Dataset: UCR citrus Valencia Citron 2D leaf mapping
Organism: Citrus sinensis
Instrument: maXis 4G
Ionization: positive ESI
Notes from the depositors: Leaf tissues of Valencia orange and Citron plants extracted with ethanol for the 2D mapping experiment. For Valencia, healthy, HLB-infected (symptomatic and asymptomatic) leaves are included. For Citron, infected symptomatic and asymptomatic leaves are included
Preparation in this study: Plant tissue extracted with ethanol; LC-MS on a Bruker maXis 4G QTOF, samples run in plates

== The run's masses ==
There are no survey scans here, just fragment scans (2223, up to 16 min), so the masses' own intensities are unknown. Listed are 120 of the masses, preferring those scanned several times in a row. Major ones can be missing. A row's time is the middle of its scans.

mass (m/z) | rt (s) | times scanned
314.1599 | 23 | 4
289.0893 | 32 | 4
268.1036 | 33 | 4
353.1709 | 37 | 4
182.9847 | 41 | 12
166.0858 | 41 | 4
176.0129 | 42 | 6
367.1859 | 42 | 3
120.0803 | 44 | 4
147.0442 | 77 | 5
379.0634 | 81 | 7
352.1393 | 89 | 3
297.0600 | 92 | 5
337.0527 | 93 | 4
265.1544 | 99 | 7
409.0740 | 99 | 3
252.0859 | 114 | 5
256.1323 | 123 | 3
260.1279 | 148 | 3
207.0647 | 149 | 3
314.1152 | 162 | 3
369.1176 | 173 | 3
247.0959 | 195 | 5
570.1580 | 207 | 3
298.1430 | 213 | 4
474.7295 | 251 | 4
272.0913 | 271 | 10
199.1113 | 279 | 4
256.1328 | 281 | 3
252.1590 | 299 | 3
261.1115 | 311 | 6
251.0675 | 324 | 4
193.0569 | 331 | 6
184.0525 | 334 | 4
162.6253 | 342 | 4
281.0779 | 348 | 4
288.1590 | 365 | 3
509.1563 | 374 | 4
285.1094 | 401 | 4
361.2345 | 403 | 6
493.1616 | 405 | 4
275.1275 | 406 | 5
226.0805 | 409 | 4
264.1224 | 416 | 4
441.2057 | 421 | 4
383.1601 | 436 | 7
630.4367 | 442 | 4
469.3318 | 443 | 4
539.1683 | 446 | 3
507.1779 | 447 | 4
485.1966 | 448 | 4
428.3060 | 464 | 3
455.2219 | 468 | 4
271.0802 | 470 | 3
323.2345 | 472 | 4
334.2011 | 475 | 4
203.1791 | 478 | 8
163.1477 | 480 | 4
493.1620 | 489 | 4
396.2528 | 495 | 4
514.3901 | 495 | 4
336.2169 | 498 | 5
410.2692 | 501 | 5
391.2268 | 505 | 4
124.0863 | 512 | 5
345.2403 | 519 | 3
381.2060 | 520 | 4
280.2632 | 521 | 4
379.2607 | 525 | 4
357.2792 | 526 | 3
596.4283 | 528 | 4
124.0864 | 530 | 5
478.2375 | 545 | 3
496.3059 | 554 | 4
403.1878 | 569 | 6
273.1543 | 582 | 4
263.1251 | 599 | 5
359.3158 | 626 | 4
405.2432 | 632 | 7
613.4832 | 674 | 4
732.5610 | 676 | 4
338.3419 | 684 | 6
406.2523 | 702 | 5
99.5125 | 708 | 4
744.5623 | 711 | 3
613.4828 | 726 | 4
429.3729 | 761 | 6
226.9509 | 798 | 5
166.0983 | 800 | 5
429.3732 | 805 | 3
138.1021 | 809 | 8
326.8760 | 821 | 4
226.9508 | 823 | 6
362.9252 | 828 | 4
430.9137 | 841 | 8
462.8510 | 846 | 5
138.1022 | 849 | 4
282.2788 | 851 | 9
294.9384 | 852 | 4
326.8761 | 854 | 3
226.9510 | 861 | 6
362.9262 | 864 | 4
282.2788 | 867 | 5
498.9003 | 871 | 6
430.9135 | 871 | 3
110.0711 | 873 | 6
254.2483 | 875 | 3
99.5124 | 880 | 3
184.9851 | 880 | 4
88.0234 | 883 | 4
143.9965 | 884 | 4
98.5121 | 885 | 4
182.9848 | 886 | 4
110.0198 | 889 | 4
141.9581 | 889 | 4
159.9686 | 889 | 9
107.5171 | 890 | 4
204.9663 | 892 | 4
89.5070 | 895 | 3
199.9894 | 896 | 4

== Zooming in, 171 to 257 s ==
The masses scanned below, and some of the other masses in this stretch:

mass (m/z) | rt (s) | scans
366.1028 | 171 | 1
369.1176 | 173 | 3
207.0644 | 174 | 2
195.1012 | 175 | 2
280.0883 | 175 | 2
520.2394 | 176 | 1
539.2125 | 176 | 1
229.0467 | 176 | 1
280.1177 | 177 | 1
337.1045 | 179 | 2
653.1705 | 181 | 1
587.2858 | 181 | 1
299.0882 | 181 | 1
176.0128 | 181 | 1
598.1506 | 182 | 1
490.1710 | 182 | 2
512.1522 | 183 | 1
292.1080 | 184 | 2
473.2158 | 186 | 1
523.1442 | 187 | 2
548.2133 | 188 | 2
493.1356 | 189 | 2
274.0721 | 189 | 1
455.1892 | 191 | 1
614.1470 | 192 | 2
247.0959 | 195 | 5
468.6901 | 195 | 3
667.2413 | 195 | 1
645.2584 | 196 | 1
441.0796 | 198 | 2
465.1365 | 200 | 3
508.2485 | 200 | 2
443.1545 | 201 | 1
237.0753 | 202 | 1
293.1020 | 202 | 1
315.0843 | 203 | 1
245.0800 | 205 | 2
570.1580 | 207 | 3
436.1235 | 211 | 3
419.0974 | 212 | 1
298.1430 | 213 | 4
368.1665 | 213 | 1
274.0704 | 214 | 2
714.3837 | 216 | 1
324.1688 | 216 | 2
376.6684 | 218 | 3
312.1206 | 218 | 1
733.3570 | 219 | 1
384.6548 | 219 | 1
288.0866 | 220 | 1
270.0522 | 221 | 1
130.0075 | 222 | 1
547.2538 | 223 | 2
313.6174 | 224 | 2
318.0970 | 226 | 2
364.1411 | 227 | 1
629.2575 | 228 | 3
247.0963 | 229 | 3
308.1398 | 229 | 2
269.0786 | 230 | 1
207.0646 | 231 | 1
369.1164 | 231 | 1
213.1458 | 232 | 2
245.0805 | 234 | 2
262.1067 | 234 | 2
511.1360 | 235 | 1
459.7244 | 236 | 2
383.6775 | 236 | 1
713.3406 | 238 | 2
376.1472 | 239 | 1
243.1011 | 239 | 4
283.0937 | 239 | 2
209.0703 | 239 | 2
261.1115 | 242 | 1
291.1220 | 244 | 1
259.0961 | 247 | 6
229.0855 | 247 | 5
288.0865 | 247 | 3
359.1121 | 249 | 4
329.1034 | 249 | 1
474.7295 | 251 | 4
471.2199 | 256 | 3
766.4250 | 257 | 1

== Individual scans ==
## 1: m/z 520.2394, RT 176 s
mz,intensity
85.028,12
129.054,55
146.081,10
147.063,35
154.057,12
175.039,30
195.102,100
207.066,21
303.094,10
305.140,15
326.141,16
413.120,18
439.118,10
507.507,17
Best ion formula, uncertain: C23H38NO12+. This scan alone may not settle the call.

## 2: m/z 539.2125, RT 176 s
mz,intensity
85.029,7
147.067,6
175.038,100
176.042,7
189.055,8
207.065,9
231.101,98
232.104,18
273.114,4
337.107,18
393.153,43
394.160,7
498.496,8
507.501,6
C26H35O12+; most likely C26H34O12 as [M+H]+. No structure assigned. Likely class: Coumarins and derivatives.
Peak formulas, by exact mass: 175.038: C10H7O3+; 189.055: C11H9O3+; 207.065: C11H11O4+; 231.101: C14H15O3+; 393.153: C20H25O8+ (loss of C6H10O4)
Candidates for C26H34O12 [M+H]+, with the chance of each: CC(C)=CCc1c(OC2OC(COC3OC(C)C(O)C(O)C3O)C(O)C(O)C2O)ccc2ccc(=O)oc12 (in silico) 0.18; not listed 0.82

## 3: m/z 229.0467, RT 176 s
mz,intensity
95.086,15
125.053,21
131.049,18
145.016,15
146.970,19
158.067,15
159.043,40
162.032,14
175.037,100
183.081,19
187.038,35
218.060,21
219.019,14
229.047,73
Best ion formula, uncertain: C11H10NaO4+.

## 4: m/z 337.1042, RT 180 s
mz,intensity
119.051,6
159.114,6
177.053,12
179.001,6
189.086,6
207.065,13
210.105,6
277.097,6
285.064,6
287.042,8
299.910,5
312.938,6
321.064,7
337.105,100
Best ion formula, uncertain: C18H18NaO5+.

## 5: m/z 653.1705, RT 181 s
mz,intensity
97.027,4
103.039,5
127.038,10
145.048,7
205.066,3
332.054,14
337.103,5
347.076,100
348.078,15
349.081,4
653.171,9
Composition C29H33O17+; not identified further.
Peak formulas, by exact mass: 103.039: C4H7O3+; 127.038: C6H7O3+; 332.054: C16H12O8+•; 347.076: C17H15O8+; 653.171: C29H33O17+ (precursor)

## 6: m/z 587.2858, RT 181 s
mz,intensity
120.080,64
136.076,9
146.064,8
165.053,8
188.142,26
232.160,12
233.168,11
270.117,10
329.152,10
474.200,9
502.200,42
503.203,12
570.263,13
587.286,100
C33H39N4O6+; most likely C33H38N4O6 as [M+H]+. No structure assigned. Likely class: Carboxylic acids and derivatives.
Peak formulas, by exact mass: 120.080: C8H10N+; 136.076: C8H10NO+; 188.142: C13H18N+; 329.152: C23H21O2+; 474.200: C27H28N3O5+ (loss of C6H11NO); 587.286: C33H39N4O6+ (precursor)

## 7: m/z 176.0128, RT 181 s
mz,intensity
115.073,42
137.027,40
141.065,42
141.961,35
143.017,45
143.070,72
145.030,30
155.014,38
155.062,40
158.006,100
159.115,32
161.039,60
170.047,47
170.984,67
Formula: undetermined. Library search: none.

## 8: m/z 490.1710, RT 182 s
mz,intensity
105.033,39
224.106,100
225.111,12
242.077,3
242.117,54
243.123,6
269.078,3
Best ion formula, uncertain: C24H28NO10+.
Peak formulas, by exact mass: 105.033: C7H5O+; 224.106: C15H14NO+; 242.117: C15H16NO2+

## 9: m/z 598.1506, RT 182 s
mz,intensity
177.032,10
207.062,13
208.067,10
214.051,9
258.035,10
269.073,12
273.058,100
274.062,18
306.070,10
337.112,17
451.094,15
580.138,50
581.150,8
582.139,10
Neutral losses: H2O to 580.138. Tentative formulas, best first: C24H28N3O15+, score 0.12. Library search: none.

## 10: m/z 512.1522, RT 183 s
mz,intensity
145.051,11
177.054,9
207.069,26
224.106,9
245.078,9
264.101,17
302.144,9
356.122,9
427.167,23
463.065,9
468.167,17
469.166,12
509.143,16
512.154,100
Best ion formula, uncertain: C24H27NNaO10+. This scan alone may not settle the call.

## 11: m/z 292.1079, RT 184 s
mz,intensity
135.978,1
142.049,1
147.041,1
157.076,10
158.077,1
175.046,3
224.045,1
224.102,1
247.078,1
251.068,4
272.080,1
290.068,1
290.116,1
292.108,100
Best ion formula, uncertain: C17H14N3O2+.
Peak formulas, by exact mass: 157.076: C10H9N2+ (loss of C7H5NO2); 251.068: C14H9N3O2+•; 292.108: C17H14N3O2+ (precursor)

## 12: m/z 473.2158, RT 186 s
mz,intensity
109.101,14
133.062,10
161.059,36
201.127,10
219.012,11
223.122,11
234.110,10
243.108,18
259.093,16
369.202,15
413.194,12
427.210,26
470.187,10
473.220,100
Neutral losses: CH2O2 to 427.210, C2H4O2 to 413.194. Low-mass fragments fit 109.101 C8H13+. Tentative formulas, best first: C25H30N4NaO4+, score 0.09. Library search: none.

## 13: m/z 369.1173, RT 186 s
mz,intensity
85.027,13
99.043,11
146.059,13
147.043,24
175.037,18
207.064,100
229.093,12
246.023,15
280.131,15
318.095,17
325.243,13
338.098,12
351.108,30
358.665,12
C17H21O9+; most likely C17H20O9 as [M+H]+. No structure assigned.
Peak formulas, by exact mass: 99.043: C5H7O2+; 147.043: C9H7O2+; 207.064: C11H11O4+ (loss of C6H10O5); 318.095: C13H18O9+•; 338.098: C16H18O8+•; 351.108: C17H19O8+ (loss of H2O)

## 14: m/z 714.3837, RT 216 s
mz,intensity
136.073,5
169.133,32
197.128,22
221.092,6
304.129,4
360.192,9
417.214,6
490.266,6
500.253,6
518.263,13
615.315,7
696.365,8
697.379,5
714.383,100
C35H52N7O9+; most likely C35H51N7O9 as [M+H]+. No structure assigned. Likely class: Carboxylic acids and derivatives.
Peak formulas, by exact mass: 169.133: C9H17N2O+; 197.128: C10H17N2O2+; 221.092: C11H13N2O3+; 518.263: C30H36N3O5+ (loss of C5H16N4O4); 696.365: C35H50N7O8+ (loss of H2O); 697.379: C35H51N7O8+•; 714.383: C35H52N7O9+ (precursor)
Candidates for C35H51N7O9 [M+H]+, with the chance of each: CC(C)C1NC(=O)C2CCCN2C(=O)C(C(C)C)NC(=O)C2CCCN2C(=O)C(C(C)O)NC(=O)CNC(=O)C(Cc2ccc(O)cc2)NC1=O (in silico) 0.21; not listed 0.79

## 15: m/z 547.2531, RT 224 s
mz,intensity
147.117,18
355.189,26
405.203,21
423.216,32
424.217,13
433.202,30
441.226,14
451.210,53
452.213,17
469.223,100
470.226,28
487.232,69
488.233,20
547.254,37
Composition C29H39O10+; not identified further.
Peak formulas, by exact mass: 147.117: C11H15+; 355.189: C22H27O4+ (loss of C7H12O6); 405.203: C26H29O4+; 423.216: C26H31O5+ (loss of C3H8O5); 433.202: C27H29O5+; 441.226: C26H33O6+ (loss of C3H6O4); 451.210: C27H31O6+; 469.223: C27H33O7+ (loss of C2H6O3); 487.232: C27H35O8+ (loss of C2H4O2); 547.254: C29H39O10+ (precursor)

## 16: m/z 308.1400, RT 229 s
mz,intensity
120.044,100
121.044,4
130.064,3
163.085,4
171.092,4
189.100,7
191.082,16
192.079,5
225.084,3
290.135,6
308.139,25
C18H18N3O2+; most likely C18H17N3O2 as [M+H]+. No structure assigned. This scan alone may not settle the call.
Peak formulas, by exact mass: 120.044: C7H6NO+ (loss of C11H12N2O); 191.082: C10H11N2O2+ (loss of C8H7N); 192.079: C14H10N+ (loss of C4H8N2O2); 308.139: C18H18N3O2+ (precursor)

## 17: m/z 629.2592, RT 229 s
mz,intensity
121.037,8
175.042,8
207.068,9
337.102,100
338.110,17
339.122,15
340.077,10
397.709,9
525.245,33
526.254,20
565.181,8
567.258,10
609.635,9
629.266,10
Best ion formula, uncertain: C31H42NaO12+. This scan alone may not settle the call.
Peak formulas, by exact mass: 338.110: C18H19NaO5+•; 339.122: C20H19O5+; 567.258: C30H40NaO9+ (loss of CH2O3)

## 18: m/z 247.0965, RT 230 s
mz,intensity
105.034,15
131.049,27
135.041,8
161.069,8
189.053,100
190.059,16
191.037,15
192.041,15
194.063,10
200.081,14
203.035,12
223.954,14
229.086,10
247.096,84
C14H15O4+; most likely C14H14O4 as [M+H]+. No structure assigned.
Peak formulas, by exact mass: 131.049: C9H7O+ (loss of C5H8O3); 189.053: C11H9O3+ (loss of C3H6O); 192.041: C10H8O4+•; 229.086: C14H13O3+ (loss of H2O); 247.096: C14H15O4+ (precursor)
Candidates for C14H14O4 [M+H]+, with the chance of each: 8-methoxy-3-methylidene-4-(2-oxopropyl)-4H-chromen-2-one, C=C1C(=O)Oc2c(OC)cccc2C1CC(C)=O 0.10; 7-methoxy-8-(3-oxobutyl)chromen-2-one, COc1ccc2ccc(=O)oc2c1CCC(C)=O 0.05; 5-(4-methoxyphenyl)-2-(2-oxopropyl)furan-3-one, COc1ccc(C2=CC(=O)C(CC(C)=O)O2)cc1 0.04; not listed 0.81

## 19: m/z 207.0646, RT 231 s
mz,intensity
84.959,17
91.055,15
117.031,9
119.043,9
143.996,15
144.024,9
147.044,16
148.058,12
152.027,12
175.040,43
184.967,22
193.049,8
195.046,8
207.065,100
Best ion formula, uncertain: C11H11O4+.

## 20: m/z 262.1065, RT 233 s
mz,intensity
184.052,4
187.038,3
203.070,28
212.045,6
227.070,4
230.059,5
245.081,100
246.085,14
Composition C14H16NO4+; not identified further.
Peak formulas, by exact mass: 203.070: C12H11O3+ (loss of C2H5NO); 227.070: C14H11O3+ (loss of H2O + NH3); 245.081: C14H13O4+ (loss of NH3)

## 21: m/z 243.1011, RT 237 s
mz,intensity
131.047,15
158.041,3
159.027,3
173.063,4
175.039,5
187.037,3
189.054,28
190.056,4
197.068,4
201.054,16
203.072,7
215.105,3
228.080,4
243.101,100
Composition C15H15O3+; not identified further. This scan alone may not settle the call.
Peak formulas, by exact mass: 175.039: C10H7O3+ (loss of C5H8); 189.054: C11H9O3+ (loss of C4H6); 201.054: C12H9O3+ (loss of C3H6); 215.105: C14H15O2+ (loss of CO); 243.101: C15H15O3+ (precursor)
Candidates, with the chance of each: Auraptenol, C=C(C)C(O)Cc1c(OC)ccc2ccc(=O)oc12 as [M+H-H2O]+ 0.04; Meranzin, COc1ccc2ccc(=O)oc2c1CC(O)C(C)(C)O as [M+H-2H2O]+ 0.03; Micromarin F, COc1ccc2ccc(=O)oc2c1CC=C(C)CO as [M+H-H2O]+ 0.03; not listed 0.90

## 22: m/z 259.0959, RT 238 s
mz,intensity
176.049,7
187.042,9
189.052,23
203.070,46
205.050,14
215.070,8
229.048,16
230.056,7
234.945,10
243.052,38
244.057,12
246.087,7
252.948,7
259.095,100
C15H15O4+; most likely C15H14O4 as [M+H]+. No structure assigned.

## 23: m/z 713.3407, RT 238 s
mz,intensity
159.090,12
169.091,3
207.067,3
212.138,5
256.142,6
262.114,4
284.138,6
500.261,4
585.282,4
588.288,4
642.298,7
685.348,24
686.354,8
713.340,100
C37H45N8O7+; most likely C37H44N8O7 as [M+H]+. No structure assigned. Likely class: Carboxylic acids and derivatives.
Peak formulas, by exact mass: 207.067: C12H7N4+; 212.138: C10H18N3O2+; 262.114: C8H16N5O5+; 284.138: C16H18N3O2+; 588.288: C31H38N7O5+ (loss of C6H7NO2); 642.298: C34H40N7O6+ (loss of C3H5NO); 713.340: C37H45N8O7+ (precursor)
Candidates for C37H44N8O7 [M+H]+, with the chance of each: CC1NC(=O)CNC(=O)CNC(=O)C(Cc2ccccc2)NC(=O)C(Cc2c[nH]c3ccccc23)NC(=O)C2CCCN2C(=O)C2CCCN2C1=O (in silico) 0.21; not listed 0.79

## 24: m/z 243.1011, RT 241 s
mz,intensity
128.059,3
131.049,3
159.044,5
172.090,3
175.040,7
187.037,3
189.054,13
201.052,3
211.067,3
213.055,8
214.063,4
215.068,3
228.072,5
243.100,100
Composition C15H15O3+; not identified further. This scan alone may not settle the call.

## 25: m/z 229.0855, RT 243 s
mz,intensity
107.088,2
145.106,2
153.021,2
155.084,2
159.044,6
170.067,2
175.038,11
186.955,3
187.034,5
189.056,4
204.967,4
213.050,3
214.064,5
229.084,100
Composition C14H13O3+; not identified further.

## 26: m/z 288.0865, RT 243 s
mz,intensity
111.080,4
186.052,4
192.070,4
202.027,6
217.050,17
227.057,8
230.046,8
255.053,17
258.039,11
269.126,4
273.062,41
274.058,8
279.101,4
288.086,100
C15H14NO5+; most likely C15H13NO5 as [M+H]+. No structure assigned.
Peak formulas, by exact mass: 186.052: C8H10O5+•; 202.027: C11H6O4+•; 217.050: C12H9O4+ (loss of C3H5NO); 227.057: C13H9NO3+•; 255.053: C14H9NO4+•; 258.039: C13H8NO5+ (loss of C2H6); 273.062: C14H11NO5+•; 288.086: C15H14NO5+ (precursor)
Candidates for C15H13NO5 [M+H]+, with the chance of each: Citrusinine II, COc1c(O)cc(O)c2c(=O)c3cccc(O)c3n(C)c12 0.23; Grandisine III, COc1c(O)ccc2c(=O)c3c(O)cc(O)cc3n(C)c12 0.08; 1,3,5-trihydroxy-2-methoxy-10-methylacridin-9-one, COc1c(O)cc2c(c1O)c(=O)c1cccc(O)c1n2C 0.05; not listed 0.64

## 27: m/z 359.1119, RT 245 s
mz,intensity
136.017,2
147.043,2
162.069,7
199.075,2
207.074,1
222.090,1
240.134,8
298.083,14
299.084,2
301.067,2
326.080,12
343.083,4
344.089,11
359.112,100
C19H19O7+; most likely C19H18O7 as [M+H]+. No structure assigned.

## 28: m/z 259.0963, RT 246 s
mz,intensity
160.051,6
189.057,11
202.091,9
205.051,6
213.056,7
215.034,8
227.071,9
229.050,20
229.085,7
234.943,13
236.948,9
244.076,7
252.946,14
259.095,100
Best ion formula, uncertain: C15H15O4+.

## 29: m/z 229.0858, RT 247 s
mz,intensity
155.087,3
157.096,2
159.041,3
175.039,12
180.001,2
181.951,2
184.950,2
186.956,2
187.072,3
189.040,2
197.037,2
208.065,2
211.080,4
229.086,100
Best ion formula, uncertain: C14H13O3+.

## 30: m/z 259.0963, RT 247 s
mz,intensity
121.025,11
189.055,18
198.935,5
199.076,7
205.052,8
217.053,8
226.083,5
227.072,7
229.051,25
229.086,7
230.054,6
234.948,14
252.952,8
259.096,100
Best ion formula, uncertain: C15H15O4+.

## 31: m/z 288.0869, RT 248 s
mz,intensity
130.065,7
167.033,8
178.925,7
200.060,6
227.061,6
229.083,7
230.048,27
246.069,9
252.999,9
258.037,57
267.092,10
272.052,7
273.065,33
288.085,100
Composition C15H14NO5+; not identified further. This scan alone may not settle the call.

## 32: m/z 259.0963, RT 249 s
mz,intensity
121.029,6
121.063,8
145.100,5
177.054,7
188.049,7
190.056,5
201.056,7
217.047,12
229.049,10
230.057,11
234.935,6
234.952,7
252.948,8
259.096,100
Best ion formula, uncertain: C15H15O4+.

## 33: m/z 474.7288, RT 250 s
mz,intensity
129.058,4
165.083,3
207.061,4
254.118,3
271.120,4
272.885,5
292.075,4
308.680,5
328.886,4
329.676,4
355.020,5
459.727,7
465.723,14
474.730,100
Formula: undetermined. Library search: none.

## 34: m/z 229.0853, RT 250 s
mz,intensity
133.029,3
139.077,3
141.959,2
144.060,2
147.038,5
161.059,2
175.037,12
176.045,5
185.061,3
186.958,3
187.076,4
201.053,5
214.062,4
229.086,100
Best ion formula, uncertain: C14H13O3+.

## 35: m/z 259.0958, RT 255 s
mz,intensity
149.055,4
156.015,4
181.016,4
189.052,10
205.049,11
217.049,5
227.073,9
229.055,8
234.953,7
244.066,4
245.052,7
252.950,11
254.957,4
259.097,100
Best ion formula, uncertain: C15H15O4+.

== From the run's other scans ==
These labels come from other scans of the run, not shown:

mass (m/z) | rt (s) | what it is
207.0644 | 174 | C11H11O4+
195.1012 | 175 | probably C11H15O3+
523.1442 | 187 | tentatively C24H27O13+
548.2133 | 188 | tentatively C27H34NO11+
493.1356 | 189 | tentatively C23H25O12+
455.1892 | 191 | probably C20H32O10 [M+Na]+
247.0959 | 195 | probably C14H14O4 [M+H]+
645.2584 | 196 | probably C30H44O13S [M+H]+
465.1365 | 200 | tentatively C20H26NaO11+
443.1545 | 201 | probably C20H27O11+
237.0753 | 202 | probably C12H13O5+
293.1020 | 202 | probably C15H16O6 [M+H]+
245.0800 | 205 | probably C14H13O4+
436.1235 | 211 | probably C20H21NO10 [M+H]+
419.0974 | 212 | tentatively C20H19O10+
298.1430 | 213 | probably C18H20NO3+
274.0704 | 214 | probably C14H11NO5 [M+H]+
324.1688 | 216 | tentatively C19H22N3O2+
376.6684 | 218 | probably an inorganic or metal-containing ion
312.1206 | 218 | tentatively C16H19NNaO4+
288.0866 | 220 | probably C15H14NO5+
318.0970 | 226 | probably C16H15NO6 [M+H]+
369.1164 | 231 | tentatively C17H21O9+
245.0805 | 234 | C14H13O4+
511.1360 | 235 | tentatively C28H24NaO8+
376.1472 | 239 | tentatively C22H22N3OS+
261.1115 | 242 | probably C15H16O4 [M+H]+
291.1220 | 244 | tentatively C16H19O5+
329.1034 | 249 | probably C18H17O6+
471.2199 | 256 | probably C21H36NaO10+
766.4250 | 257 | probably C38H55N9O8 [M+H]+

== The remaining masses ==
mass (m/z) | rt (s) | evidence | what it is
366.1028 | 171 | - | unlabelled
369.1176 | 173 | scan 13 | probably C17H20O9 [M+H]+
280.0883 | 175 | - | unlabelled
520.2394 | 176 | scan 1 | tentatively C23H38NO12+
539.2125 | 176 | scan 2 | probably C26H34O12 [M+H]+
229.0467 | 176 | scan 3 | tentatively C11H10NaO4+
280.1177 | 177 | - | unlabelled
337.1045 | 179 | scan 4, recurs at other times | tentatively C18H18NaO5+ (perhaps background, or a peak's tail)
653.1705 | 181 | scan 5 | C29H33O17+
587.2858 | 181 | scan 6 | probably C33H38N4O6 [M+H]+
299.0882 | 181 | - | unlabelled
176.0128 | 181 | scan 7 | unlabelled
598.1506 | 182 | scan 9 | unlabelled
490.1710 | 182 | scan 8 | tentatively C24H28NO10+
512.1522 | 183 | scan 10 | tentatively C24H27NNaO10+
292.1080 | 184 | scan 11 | tentatively C17H14N3O2+
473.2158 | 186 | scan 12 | unlabelled
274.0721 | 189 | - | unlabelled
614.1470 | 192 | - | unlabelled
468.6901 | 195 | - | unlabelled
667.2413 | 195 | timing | probably [M+Na]+ of the molecule that gives 645.2584 (C30H44O13S)
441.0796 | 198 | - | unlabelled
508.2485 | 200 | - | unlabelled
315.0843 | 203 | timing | probably [M+Na]+ of the molecule that gives 293.1020 (C15H16O6)
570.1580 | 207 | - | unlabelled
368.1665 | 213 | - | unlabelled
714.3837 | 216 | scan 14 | probably C35H51N7O9 [M+H]+
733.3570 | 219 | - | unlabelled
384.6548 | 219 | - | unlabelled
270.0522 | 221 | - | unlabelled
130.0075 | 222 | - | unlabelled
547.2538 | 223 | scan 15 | C29H39O10+
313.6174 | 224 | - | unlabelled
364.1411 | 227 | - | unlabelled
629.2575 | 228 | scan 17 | tentatively C31H42NaO12+
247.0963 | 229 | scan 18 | probably C14H14O4 [M+H]+
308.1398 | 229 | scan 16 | probably C18H17N3O2 [M+H]+
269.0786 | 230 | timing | probably [M+Na]+ of the molecule that gives 247.0963 (C14H14O4)
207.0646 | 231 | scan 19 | tentatively C11H11O4+
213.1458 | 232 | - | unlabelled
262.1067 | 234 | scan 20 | C14H16NO4+
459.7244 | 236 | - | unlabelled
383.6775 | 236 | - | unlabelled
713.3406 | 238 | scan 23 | probably C37H44N8O7 [M+H]+
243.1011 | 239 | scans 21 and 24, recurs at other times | probably C15H15O3+ (perhaps background, or a peak's tail)
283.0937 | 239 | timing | probably [M+Na]+ of the molecule that gives 261.1115 (C15H16O4)
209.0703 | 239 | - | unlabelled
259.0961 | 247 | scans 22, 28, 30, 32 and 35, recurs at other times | probably C15H14O4 [M+H]+ (perhaps background, or a peak's tail)
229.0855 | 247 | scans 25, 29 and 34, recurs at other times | probably C14H13O3+ (perhaps background, or a peak's tail)
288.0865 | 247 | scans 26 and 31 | probably C15H13NO5 [M+H]+
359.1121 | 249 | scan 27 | probably C19H18O7 [M+H]+
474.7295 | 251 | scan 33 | unlabelled

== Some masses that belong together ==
- At 196 s, 2 masses probably come from one molecule, C30H44O13S: 645.2584 [M+H]+ and 667.2413 [M+Na]+.
- At 202 s, 2 masses probably come from one molecule, C15H16O6: 293.1020 [M+H]+ and 315.0843 [M+Na]+.
- At 229 s, 2 masses probably come from one molecule, C14H14O4: 247.0963 [M+H]+ and 269.0786 [M+Na]+.
- At 242 s, 2 masses probably come from one molecule, C15H16O4: 261.1115 [M+H]+ and 283.0937 [M+Na]+.